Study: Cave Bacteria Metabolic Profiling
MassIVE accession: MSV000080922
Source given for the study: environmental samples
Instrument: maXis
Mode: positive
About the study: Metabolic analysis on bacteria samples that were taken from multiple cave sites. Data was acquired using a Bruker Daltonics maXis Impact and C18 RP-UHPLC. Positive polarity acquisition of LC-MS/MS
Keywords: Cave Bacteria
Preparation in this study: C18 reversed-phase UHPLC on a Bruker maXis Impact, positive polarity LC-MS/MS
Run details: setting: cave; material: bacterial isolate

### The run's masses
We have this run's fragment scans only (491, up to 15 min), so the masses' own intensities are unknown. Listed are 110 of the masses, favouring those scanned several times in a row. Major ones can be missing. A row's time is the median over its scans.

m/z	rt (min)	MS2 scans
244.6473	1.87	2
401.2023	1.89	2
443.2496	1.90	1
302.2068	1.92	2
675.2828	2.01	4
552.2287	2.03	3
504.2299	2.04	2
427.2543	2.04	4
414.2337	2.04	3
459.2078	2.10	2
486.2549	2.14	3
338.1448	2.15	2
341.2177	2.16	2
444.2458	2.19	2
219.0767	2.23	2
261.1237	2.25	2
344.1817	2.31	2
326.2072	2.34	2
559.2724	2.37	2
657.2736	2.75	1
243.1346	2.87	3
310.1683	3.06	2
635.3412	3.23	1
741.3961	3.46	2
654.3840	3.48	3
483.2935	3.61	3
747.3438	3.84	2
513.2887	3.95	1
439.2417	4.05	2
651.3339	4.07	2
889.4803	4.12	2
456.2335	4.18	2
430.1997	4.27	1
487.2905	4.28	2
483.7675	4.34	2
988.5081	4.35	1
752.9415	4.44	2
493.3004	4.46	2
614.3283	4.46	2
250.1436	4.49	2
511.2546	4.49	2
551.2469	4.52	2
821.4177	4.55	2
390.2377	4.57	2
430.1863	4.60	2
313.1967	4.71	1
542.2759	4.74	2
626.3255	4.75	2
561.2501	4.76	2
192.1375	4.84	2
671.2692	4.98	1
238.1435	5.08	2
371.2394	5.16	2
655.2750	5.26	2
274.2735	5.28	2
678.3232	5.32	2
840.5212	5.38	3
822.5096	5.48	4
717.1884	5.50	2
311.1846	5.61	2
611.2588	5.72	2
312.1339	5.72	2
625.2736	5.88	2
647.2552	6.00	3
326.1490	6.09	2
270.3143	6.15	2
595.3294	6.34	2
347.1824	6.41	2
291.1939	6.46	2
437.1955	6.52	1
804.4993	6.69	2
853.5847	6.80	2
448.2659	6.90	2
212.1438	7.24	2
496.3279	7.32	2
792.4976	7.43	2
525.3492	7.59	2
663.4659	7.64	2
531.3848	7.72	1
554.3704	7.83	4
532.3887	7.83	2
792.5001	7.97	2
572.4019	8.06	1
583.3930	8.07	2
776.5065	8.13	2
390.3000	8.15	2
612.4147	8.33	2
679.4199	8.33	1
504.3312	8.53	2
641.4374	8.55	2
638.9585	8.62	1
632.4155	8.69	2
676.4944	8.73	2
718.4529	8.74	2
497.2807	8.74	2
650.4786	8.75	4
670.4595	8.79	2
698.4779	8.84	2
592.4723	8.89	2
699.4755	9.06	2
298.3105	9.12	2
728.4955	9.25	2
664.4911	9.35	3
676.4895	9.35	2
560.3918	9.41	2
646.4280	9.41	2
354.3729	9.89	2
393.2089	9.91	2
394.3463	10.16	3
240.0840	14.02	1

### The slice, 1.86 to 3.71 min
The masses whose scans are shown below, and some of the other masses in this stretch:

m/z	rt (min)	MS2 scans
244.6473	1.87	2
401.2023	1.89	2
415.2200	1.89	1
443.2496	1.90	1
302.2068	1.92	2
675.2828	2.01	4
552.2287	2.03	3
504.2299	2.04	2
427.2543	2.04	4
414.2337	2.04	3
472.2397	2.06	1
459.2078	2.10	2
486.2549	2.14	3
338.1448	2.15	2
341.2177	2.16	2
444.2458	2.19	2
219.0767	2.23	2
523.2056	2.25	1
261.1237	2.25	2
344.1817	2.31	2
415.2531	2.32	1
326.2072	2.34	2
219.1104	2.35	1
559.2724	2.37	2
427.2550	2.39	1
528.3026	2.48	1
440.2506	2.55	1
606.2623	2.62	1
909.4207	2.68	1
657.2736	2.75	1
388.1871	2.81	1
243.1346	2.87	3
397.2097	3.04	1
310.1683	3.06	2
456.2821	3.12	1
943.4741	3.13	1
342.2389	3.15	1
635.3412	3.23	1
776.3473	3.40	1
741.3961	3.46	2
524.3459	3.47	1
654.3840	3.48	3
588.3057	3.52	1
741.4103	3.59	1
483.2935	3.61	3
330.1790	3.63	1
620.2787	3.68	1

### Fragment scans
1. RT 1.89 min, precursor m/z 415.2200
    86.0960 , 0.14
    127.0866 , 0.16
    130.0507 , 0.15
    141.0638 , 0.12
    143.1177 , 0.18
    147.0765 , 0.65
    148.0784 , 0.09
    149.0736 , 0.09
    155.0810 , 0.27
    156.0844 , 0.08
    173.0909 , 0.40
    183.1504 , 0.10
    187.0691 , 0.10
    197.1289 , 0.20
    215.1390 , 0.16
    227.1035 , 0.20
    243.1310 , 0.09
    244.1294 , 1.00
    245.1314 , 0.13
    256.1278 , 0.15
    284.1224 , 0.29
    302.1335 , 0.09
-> Ion C18H31N4O7+, likely [M+H]+ of C18H30N4O7; structure open. (p = 0.96).
Peak assignments:
- 302.1335 C12H20N3O6+
- 284.1224 C12H18N3O5+
- 256.1278 C11H18N3O4+
- 244.1294 C10H18N3O4+
- 243.1310 C6H19N4O6+
- 227.1035 C10H15N2O4+
- 215.1390 C10H19N2O3+
- 197.1289 C10H17N2O2+
- 183.1504 C10H19N2O+
- 173.0909 C7H13N2O3+
- 155.0810 C7H11N2O2+
- 147.0765 C5H11N2O3+
- 143.1177 C7H15N2O+
- 130.0507 C5H8NO3+
- 127.0866 C6H11N2O+
- 86.0960 C5H12N+

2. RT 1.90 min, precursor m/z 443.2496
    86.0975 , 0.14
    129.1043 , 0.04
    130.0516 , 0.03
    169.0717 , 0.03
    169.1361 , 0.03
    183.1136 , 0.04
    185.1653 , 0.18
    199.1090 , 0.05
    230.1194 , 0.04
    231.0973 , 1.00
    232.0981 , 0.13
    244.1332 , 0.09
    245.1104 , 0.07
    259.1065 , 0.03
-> Ion C20H35N4O7+, likely [M+H]+ of C20H34N4O7; structure open. (p = 0.94).
Peak assignments:
- 245.1104 C5H17N4O7+
- 231.0973 C9H15N2O5+
- 230.1194 C14H16NO2+
- 199.1090 C9H15N2O3+
- 185.1653 C10H21N2O+
- 183.1136 C9H15N2O2+
- 86.0975 C5H12N+

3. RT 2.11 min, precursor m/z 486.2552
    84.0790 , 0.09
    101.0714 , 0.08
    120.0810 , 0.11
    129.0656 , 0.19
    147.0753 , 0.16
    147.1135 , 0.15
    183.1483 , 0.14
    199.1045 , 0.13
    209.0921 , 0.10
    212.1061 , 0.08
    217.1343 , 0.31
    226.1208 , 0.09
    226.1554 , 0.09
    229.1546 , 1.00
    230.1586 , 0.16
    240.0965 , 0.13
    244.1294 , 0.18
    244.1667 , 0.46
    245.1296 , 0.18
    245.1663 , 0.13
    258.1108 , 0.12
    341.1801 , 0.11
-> Ion C21H36N5O8+, likely [M+H]+ of C21H35N5O8; structure open. This scan alone may not settle the call. (p = 0.92).
Peak assignments:
- 341.1801 C15H25N4O5+
- 245.1663 C15H21N2O+
- 245.1296 C14H17N2O2+
- 244.1667 C11H22N3O3+
- 244.1294 C10H18N3O4+
- 229.1546 C11H21N2O3+
- 226.1554 C11H20N3O2+
- 217.1343 C13H17N2O+
- 212.1061 C14H14NO+
- 209.0921 C10H13N2O3+
- 199.1045 C4H15N4O5+
- 183.1483 C10H19N2O+
- 147.1135 C6H15N2O2+
- 129.0656 C5H9N2O2+
- 120.0810 C8H10N+
- 101.0714 C4H9N2O+
- 84.0790 C5H10N+

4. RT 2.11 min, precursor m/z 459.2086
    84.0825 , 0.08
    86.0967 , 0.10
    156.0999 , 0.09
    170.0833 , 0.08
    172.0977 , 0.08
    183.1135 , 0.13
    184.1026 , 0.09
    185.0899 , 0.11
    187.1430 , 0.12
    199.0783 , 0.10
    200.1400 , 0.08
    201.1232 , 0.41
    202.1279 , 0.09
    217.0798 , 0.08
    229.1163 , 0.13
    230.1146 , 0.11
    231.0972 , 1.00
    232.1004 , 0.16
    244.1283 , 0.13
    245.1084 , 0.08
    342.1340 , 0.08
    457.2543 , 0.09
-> Ion C19H31N4O9+, likely [M+H]+ of C19H30N4O9; structure open. This scan alone may not settle the call. (p = 0.91).
Peak assignments:
- 244.1283 C10H18N3O4+
- 231.0972 C9H15N2O5+
- 230.1146 C9H16N3O4+
- 201.1232 C9H17N2O3+
- 200.1400 C9H18N3O2+
- 187.1430 C9H19N2O2+
- 183.1135 C9H15N2O2+
- 172.0977 C8H14NO3+
- 86.0967 C5H12N+
- 84.0825 C5H10N+
Chance of each structure for C19H30N4O9 [M+H]+:
- 9% CC(C)C(NC(=O)C(CC(=O)O)NC(=O)C(N)CCC(=O)O)C(=O)N1CCCC1C(=O)O (in silico)
- 4% CC(C)C(NC(=O)C(CCC(=O)O)NC(=O)C(N)CC(=O)O)C(=O)N1CCCC1C(=O)O (in silico)
- 87% not listed

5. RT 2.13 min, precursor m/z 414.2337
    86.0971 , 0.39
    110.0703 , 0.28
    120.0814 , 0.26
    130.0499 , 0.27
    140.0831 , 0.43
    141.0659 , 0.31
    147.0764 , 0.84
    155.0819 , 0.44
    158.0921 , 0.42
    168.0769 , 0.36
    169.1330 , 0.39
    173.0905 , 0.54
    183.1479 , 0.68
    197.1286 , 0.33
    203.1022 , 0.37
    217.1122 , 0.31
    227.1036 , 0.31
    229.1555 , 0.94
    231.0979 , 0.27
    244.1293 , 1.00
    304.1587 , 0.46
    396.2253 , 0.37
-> Ion C18H32N5O6+, likely [M+H]+ of C18H31N5O6; structure open. (p = 0.81).
Peak assignments:
- 396.2253 C18H30N5O5+
- 304.1587 C11H22N5O5+
- 244.1293 C10H18N3O4+
- 231.0979 C9H15N2O5+
- 229.1555 C11H21N2O3+
- 227.1036 C10H15N2O4+
- 203.1022 C8H15N2O4+
- 197.1286 C10H17N2O2+
- 169.1330 C9H17N2O+
- 168.0769 C7H10N3O2+
- 158.0921 C6H12N3O2+
- 155.0819 C7H11N2O2+
- 147.0764 C5H11N2O3+
- 141.0659 C6H9N2O2+
- 130.0499 C5H8NO3+
- 120.0814 C8H10N+
- 110.0703 C5H8N3+
- 86.0971 C5H12N+

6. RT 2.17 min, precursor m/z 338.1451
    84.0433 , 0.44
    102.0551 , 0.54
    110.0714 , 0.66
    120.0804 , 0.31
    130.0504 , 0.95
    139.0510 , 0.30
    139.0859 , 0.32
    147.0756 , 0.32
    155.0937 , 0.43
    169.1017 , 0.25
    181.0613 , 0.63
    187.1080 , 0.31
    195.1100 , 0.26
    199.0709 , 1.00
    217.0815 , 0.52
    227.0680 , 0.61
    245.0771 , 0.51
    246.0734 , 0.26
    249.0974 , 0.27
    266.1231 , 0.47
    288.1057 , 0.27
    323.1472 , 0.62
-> Low-mass fragments fit 102.0551 C4H8NO2+.

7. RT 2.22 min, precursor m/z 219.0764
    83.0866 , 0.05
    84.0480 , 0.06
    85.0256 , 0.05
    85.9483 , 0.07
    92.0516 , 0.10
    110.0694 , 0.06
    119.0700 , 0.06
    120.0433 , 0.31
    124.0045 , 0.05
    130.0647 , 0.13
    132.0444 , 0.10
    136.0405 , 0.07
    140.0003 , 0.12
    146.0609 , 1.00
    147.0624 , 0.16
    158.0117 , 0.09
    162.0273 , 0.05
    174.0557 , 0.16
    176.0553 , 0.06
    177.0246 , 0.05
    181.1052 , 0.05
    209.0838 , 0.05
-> Ion C11H11N2O3+, likely [M+H]+ of C11H10N2O3; structure open. (p = 0.71).
Peak assignments:
- 174.0557 C10H8NO2+
- 146.0609 C9H8NO+
- 136.0405 C7H6NO2+
- 132.0444 C8H6NO+
- 130.0647 C9H8N+
- 120.0433 C7H6NO+

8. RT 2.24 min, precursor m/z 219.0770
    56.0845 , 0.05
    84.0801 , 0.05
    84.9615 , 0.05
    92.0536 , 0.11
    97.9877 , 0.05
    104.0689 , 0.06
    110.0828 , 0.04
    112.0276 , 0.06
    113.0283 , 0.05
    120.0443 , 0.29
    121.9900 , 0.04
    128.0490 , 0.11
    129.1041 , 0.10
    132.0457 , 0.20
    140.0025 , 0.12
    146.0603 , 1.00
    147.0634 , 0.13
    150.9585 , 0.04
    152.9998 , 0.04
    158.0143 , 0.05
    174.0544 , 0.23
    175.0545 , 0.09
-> Ion C11H11N2O3+, likely [M+H]+ of C11H10N2O3; structure open. (p = 0.79).
Peak assignments:
- 174.0544 C10H8NO2+
- 146.0603 C9H8NO+
- 132.0457 C8H6NO+
- 128.0490 C9H6N+
- 120.0443 C7H6NO+
- 97.9877 C3NO3+

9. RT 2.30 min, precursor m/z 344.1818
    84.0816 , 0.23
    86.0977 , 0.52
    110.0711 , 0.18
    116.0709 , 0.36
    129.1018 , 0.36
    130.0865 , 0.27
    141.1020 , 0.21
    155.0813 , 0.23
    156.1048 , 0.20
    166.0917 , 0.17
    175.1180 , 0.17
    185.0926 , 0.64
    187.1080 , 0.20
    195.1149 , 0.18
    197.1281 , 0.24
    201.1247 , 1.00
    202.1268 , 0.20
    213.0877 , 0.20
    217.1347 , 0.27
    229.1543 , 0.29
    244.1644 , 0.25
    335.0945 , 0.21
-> Tentative composition C15H26N3O6+. (p = 0.59).
Peak assignments:
- 244.1644 C11H22N3O3+
- 229.1543 C11H21N2O3+
- 217.1347 C13H17N2O+
- 213.0877 C9H13N2O4+
- 201.1247 C9H17N2O3+
- 197.1281 C10H17N2O2+
- 195.1149 C10H15N2O2+
- 187.1080 C8H15N2O3+
- 185.0926 C8H13N2O3+
- 155.0813 C7H11N2O2+
- 141.1020 C7H13N2O+
- 130.0865 C6H12NO2+
- 129.1018 C6H13N2O+
- 116.0709 C5H10NO2+
- 110.0711 C5H8N3+
- 86.0977 C5H12N+
- 84.0816 C5H10N+
Chance of each structure for C15H25N3O6 [M+H]+:
- 14% Asp-Leu-Pro, CC(C)CC(NC(=O)C(N)CC(=O)O)C(=O)N1CCCC1C(=O)O
- 3% Asp-Ile-Pro, CCC(C)C(NC(=O)C(N)CC(=O)O)C(=O)N1CCCC1C(=O)O
- 83% not listed

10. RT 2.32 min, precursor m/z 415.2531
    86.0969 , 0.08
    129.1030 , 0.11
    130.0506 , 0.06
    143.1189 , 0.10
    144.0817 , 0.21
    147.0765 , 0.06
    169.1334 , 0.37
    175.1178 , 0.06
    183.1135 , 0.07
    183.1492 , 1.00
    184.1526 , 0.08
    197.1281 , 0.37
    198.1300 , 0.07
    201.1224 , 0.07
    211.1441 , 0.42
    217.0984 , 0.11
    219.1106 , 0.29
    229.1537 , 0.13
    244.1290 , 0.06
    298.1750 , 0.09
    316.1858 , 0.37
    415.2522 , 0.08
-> Ion C19H35N4O6+, likely [M+H]+ of C19H34N4O6; structure open. (p = 0.88). Likely class: Polypeptides.
Peak assignments:
- 415.2522 precursor
- 316.1858 C14H26N3O5+
- 298.1750 C14H24N3O4+
- 244.1290 C10H18N3O4+
- 229.1537 C11H21N2O3+
- 217.0984 C12H13N2O2+
- 211.1441 C11H19N2O2+
- 201.1224 C9H17N2O3+
- 197.1281 C10H17N2O2+
- 183.1492 C10H19N2O+
- 183.1135 C9H15N2O2+
- 175.1178 C6H15N4O2+
- 169.1334 C9H17N2O+
- 147.0765 C5H11N2O3+
- 144.0817 C10H10N+
- 143.1189 C7H15N2O+
- 130.0506 C5H8NO3+
- 129.1030 C6H13N2O+
- 86.0969 C5H12N+

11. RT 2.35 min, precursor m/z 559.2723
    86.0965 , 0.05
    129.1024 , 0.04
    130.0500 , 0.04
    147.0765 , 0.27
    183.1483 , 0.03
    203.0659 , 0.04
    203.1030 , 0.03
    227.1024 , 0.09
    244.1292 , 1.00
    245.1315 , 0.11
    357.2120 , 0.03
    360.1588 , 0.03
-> Ion C23H39N6O10+, likely [M+H]+ of C23H38N6O10; structure open. (p = 0.94).
Peak assignments:
- 244.1292 C10H18N3O4+
- 147.0765 C5H11N2O3+
- 130.0500 C5H8NO3+
- 86.0965 C5H12N+

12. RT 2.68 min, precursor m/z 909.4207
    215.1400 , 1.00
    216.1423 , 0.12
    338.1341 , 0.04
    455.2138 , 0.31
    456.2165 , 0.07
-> Composition C40H61N8O16+; not identified further. (p = 0.97).
Peak assignments:
- 215.1400 C10H19N2O3+
Chance of each structure for C20H30N4O8 [2M+H]+:
- 21% CC(C)C(NC(=O)C1CCCN1C(=O)C(CCC(=O)O)NC(=O)C1CCC(=O)N1)C(=O)O (in silico)
- 79% not listed

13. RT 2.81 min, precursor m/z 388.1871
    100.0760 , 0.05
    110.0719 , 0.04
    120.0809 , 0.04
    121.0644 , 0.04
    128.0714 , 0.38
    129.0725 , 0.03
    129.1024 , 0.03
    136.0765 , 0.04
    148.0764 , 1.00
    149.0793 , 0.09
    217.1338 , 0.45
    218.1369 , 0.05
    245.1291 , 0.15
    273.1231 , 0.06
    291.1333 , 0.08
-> Tentative formulas, best first: C20H26N3O5+, score 0.37.

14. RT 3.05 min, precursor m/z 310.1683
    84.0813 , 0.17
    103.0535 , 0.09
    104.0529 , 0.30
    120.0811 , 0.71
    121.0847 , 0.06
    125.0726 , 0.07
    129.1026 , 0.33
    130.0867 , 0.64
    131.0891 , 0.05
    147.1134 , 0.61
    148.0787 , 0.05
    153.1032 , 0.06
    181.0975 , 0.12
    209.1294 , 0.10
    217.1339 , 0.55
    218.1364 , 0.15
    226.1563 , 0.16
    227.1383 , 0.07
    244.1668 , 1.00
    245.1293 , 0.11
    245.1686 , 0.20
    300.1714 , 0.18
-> Low-mass fragments fit 84.0813 C5H10N+.

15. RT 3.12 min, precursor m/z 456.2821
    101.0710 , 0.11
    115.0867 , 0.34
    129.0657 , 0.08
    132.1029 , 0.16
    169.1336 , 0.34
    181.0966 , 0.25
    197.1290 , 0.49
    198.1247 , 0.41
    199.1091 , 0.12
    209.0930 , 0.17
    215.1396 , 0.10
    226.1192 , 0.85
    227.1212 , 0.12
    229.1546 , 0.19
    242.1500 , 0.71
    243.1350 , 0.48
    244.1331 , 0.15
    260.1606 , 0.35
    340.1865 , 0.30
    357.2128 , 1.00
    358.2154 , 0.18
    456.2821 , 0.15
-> Ion C21H38N5O6+, likely [M+H]+ of C21H37N5O6; structure open. (p = 0.98).
Peak assignments:
- 456.2821 precursor
- 357.2128 C16H29N4O5+
- 340.1865 C16H26N3O5+
- 260.1606 C11H22N3O4+
- 244.1331 C15H18NO2+
- 243.1350 C11H19N2O4+
- 242.1500 C11H20N3O3+
- 229.1546 C11H21N2O3+
- 226.1192 C10H16N3O3+
- 215.1396 C10H19N2O3+
- 209.0930 C10H13N2O3+
- 199.1091 C9H15N2O3+
- 198.1247 C9H16N3O2+
- 197.1290 C10H17N2O2+
- 181.0966 C9H13N2O2+
- 169.1336 C9H17N2O+
- 132.1029 C6H14NO2+
- 129.0657 C5H9N2O2+
- 115.0867 C5H11N2O+
- 101.0710 C4H9N2O+
Chance of each structure for C21H37N5O6 [M+H]+:
- 15% CC(C)CC(NC(=O)C(CCC(N)=O)NC(=O)C1CCCN1C(=O)C(N)C(C)C)C(=O)O (in silico)
- 5% CCC(C)C(NC(=O)C(CCC(N)=O)NC(=O)C1CCCN1C(=O)C(N)C(C)C)C(=O)O (in silico)
- 80% not listed

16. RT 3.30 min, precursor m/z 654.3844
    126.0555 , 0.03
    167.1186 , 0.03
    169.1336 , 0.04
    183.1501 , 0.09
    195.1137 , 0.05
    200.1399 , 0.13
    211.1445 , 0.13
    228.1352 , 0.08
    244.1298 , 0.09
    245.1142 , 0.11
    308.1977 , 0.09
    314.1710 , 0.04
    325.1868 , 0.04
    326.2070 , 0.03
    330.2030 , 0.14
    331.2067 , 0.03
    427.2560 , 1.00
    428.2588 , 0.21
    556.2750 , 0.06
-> [M+H]+ of C30H51N7O9; a weak lead is CCC(C)C(NC(=O)C(N)CC(N)=O)C(=O)N1CCCC1C(=O)N1CCCC1C(=O)NC(CC(C)C)C(=O)NC(C(=O)O)C(C)O or something close to it. (p = 0.52).
Peak assignments:
- 556.2750 C23H38N7O9+
- 228.1352 C10H18N3O3+
- 211.1445 C11H19N2O2+
- 200.1399 C9H18N3O2+
- 195.1137 C10H15N2O2+
- 183.1501 C10H19N2O+
- 169.1336 C9H17N2O+
Chance of each structure for C30H51N7O9 [M+H]+:
- 37% CCC(C)C(NC(=O)C(N)CC(N)=O)C(=O)N1CCCC1C(=O)N1CCCC1C(=O)NC(CC(C)C)C(=O)NC(C(=O)O)C(C)O
- 6% CC(C)CC(NC(=O)C1CCCN1C(=O)C1CCCN1C(=O)C(CC(C)C)NC(=O)C(N)CC(N)=O)C(=O)NC(C(=O)O)C(C)O
- 57% not listed

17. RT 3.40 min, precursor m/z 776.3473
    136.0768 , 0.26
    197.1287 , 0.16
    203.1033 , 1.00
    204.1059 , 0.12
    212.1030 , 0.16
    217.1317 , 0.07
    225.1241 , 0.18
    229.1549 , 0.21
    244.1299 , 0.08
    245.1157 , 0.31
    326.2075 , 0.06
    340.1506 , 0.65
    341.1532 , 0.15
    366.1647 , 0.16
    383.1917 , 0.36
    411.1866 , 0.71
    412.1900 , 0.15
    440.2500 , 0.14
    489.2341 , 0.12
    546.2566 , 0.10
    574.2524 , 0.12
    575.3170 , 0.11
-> Ion C35H50N7O13+, likely [M+H]+ of C35H49N7O13; structure open. (p = 0.92).
Peak assignments:
- 229.1549 C11H21N2O3+
- 225.1241 C11H17N2O3+
- 212.1030 C9H14N3O3+
- 197.1287 C10H17N2O2+
- 136.0768 C8H10NO+
Chance of each structure for C35H49N7O13 [M+H]+:
- 10% CC(C)CC(NC(=O)C1CCC(=O)N1)C(=O)NC(CC(=O)O)C(=O)NC(C)C(=O)NC(Cc1ccc(O)cc1)C(=O)N1CCCC1C(=O)NC(CO)C(=O)O (in silico)
- 90% not listed

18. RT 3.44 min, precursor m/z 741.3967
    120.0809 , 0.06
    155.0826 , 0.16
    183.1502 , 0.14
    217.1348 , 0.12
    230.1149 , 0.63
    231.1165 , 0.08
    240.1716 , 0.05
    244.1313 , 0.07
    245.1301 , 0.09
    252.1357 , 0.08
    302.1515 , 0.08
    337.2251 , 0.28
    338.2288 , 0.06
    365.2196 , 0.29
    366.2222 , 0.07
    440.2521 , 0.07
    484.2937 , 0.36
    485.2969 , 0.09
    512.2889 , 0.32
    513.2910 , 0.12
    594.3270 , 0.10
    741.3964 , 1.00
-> [M+H]+ of C36H52N8O9; a weak lead is CCC(C)C(NC(=O)C1CCCN1C(=O)CNC(=O)C1CCCN1C(=O)C(N)Cc1ccccc1)C(=O)N1CCCC1C(=O)NC(CC(N)=O)C(=O)O or something close to it. (p = 0.54).
Peak assignments:
- 741.3964 precursor
- 240.1716 C12H22N3O2+
- 217.1348 C13H17N2O+
- 183.1502 C10H19N2O+
- 155.0826 C7H11N2O2+
- 120.0809 C8H10N+

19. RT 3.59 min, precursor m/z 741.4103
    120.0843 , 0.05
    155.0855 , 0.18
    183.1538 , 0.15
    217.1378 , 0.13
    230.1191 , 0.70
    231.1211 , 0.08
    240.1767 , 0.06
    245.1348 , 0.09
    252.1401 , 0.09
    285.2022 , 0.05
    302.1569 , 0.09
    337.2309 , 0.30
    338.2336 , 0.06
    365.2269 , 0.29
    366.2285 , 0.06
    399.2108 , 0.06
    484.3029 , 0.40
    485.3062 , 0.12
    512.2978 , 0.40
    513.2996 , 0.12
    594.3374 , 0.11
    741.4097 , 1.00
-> Tentative formulas, best first: C36H61N4O10S+, score 0.24.

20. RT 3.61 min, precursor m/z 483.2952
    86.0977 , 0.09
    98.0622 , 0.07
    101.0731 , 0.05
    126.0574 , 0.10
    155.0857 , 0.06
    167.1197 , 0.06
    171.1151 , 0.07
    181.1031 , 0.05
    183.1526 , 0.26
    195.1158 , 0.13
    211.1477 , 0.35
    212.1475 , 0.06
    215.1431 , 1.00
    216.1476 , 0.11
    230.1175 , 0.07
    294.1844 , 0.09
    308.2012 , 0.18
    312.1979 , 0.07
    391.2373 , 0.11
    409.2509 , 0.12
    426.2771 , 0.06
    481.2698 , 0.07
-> Low-mass fragments fit 167.1197 C9H15N2O+, 86.0977 C5H12N+.

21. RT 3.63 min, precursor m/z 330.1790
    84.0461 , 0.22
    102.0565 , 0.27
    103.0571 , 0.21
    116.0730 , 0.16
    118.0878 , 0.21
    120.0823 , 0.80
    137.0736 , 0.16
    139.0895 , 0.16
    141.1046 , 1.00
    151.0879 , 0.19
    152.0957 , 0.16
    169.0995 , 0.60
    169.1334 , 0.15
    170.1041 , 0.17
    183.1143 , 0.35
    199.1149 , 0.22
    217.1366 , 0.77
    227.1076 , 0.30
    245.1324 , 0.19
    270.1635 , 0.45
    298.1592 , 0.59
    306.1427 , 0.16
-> Low-mass fragments fit 118.0878 C5H12NO2+, 102.0565 C4H8NO2+, 84.0461 C4H6NO+.

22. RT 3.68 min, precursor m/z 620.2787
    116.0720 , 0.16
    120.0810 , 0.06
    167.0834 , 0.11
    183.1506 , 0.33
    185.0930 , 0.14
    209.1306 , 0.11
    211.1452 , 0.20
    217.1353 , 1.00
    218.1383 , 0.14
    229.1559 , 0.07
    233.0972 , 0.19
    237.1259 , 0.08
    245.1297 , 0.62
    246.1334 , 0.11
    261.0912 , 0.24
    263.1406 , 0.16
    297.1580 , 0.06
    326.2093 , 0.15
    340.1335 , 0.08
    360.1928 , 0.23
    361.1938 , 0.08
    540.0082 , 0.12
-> Ion C29H42N5O8S+, likely [M+H]+ of C29H41N5O8S; structure open. This scan alone may not settle the call. (p = 0.85).
Peak assignments:
- 229.1559 C11H21N2O3+
- 211.1452 C11H19N2O2+
- 185.0930 C8H13N2O3+
- 183.1506 C10H19N2O+
- 120.0810 C8H10N+
- 116.0720 C5H10NO2+
Chance of each structure for C29H41N5O8S [M+H]+:
- 19% CSCCC(NC(=O)C(N)CCC(=O)O)C(=O)N1CCCC1C(=O)NC(Cc1ccccc1)C(=O)N1CCCC1C(=O)O (in silico)
- 81% not listed

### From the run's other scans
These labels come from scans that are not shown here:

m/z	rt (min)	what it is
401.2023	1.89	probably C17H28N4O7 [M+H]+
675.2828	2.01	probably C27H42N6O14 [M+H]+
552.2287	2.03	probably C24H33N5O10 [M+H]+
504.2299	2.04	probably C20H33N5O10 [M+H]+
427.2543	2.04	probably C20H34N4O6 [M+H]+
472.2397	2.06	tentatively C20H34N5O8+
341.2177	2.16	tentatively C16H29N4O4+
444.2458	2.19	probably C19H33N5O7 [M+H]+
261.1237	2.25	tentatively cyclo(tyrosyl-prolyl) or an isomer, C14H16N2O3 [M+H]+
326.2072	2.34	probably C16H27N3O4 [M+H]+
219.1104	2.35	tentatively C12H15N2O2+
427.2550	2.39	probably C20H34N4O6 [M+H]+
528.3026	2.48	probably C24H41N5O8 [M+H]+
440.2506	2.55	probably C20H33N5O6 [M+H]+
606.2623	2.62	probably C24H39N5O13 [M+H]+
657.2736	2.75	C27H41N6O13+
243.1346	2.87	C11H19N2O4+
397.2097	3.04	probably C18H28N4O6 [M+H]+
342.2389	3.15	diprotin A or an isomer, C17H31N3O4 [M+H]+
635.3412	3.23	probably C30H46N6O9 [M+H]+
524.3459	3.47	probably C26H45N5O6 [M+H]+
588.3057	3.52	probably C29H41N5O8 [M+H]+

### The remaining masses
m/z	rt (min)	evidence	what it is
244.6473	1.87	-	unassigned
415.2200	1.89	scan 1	probably C18H30N4O7 [M+H]+
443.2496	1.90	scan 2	probably C20H34N4O7 [M+H]+
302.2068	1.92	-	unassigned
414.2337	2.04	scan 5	probably C18H31N5O6 [M+H]+
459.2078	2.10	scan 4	probably C19H30N4O9 [M+H]+
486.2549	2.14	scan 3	probably C21H35N5O8 [M+H]+
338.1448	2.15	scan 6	unassigned
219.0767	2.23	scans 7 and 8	probably C11H10N2O3 [M+H]+
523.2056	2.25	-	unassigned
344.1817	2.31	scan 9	tentatively C15H26N3O6+
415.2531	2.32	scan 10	probably C19H34N4O6 [M+H]+
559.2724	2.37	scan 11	probably C23H38N6O10 [M+H]+
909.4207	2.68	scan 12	C40H61N8O16+
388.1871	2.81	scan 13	unassigned
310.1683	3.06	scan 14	unassigned
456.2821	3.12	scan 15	probably C21H37N5O6 [M+H]+
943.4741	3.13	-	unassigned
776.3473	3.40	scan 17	probably C35H49N7O13 [M+H]+
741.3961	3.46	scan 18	tentatively CCC(C)C(NC(=O)C1CCCN1C(=O)CNC(=O)C1CCCN1C(=O)C(N)Cc1ccccc1)C(=O)N1CCCC1C(=O)NC(CC(N)=O)C(=O)O or an isomer, C36H52N8O9 [M+H]+
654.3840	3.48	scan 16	tentatively CCC(C)C(NC(=O)C(N)CC(N)=O)C(=O)N1CCCC1C(=O)N1CCCC1C(=O)NC(CC(C)C)C(=O)NC(C(=O)O)C(C)O or an isomer, C30H51N7O9 [M+H]+
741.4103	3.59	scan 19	unassigned
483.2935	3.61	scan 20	unassigned
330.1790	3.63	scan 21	unassigned
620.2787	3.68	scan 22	probably C29H41N5O8S [M+H]+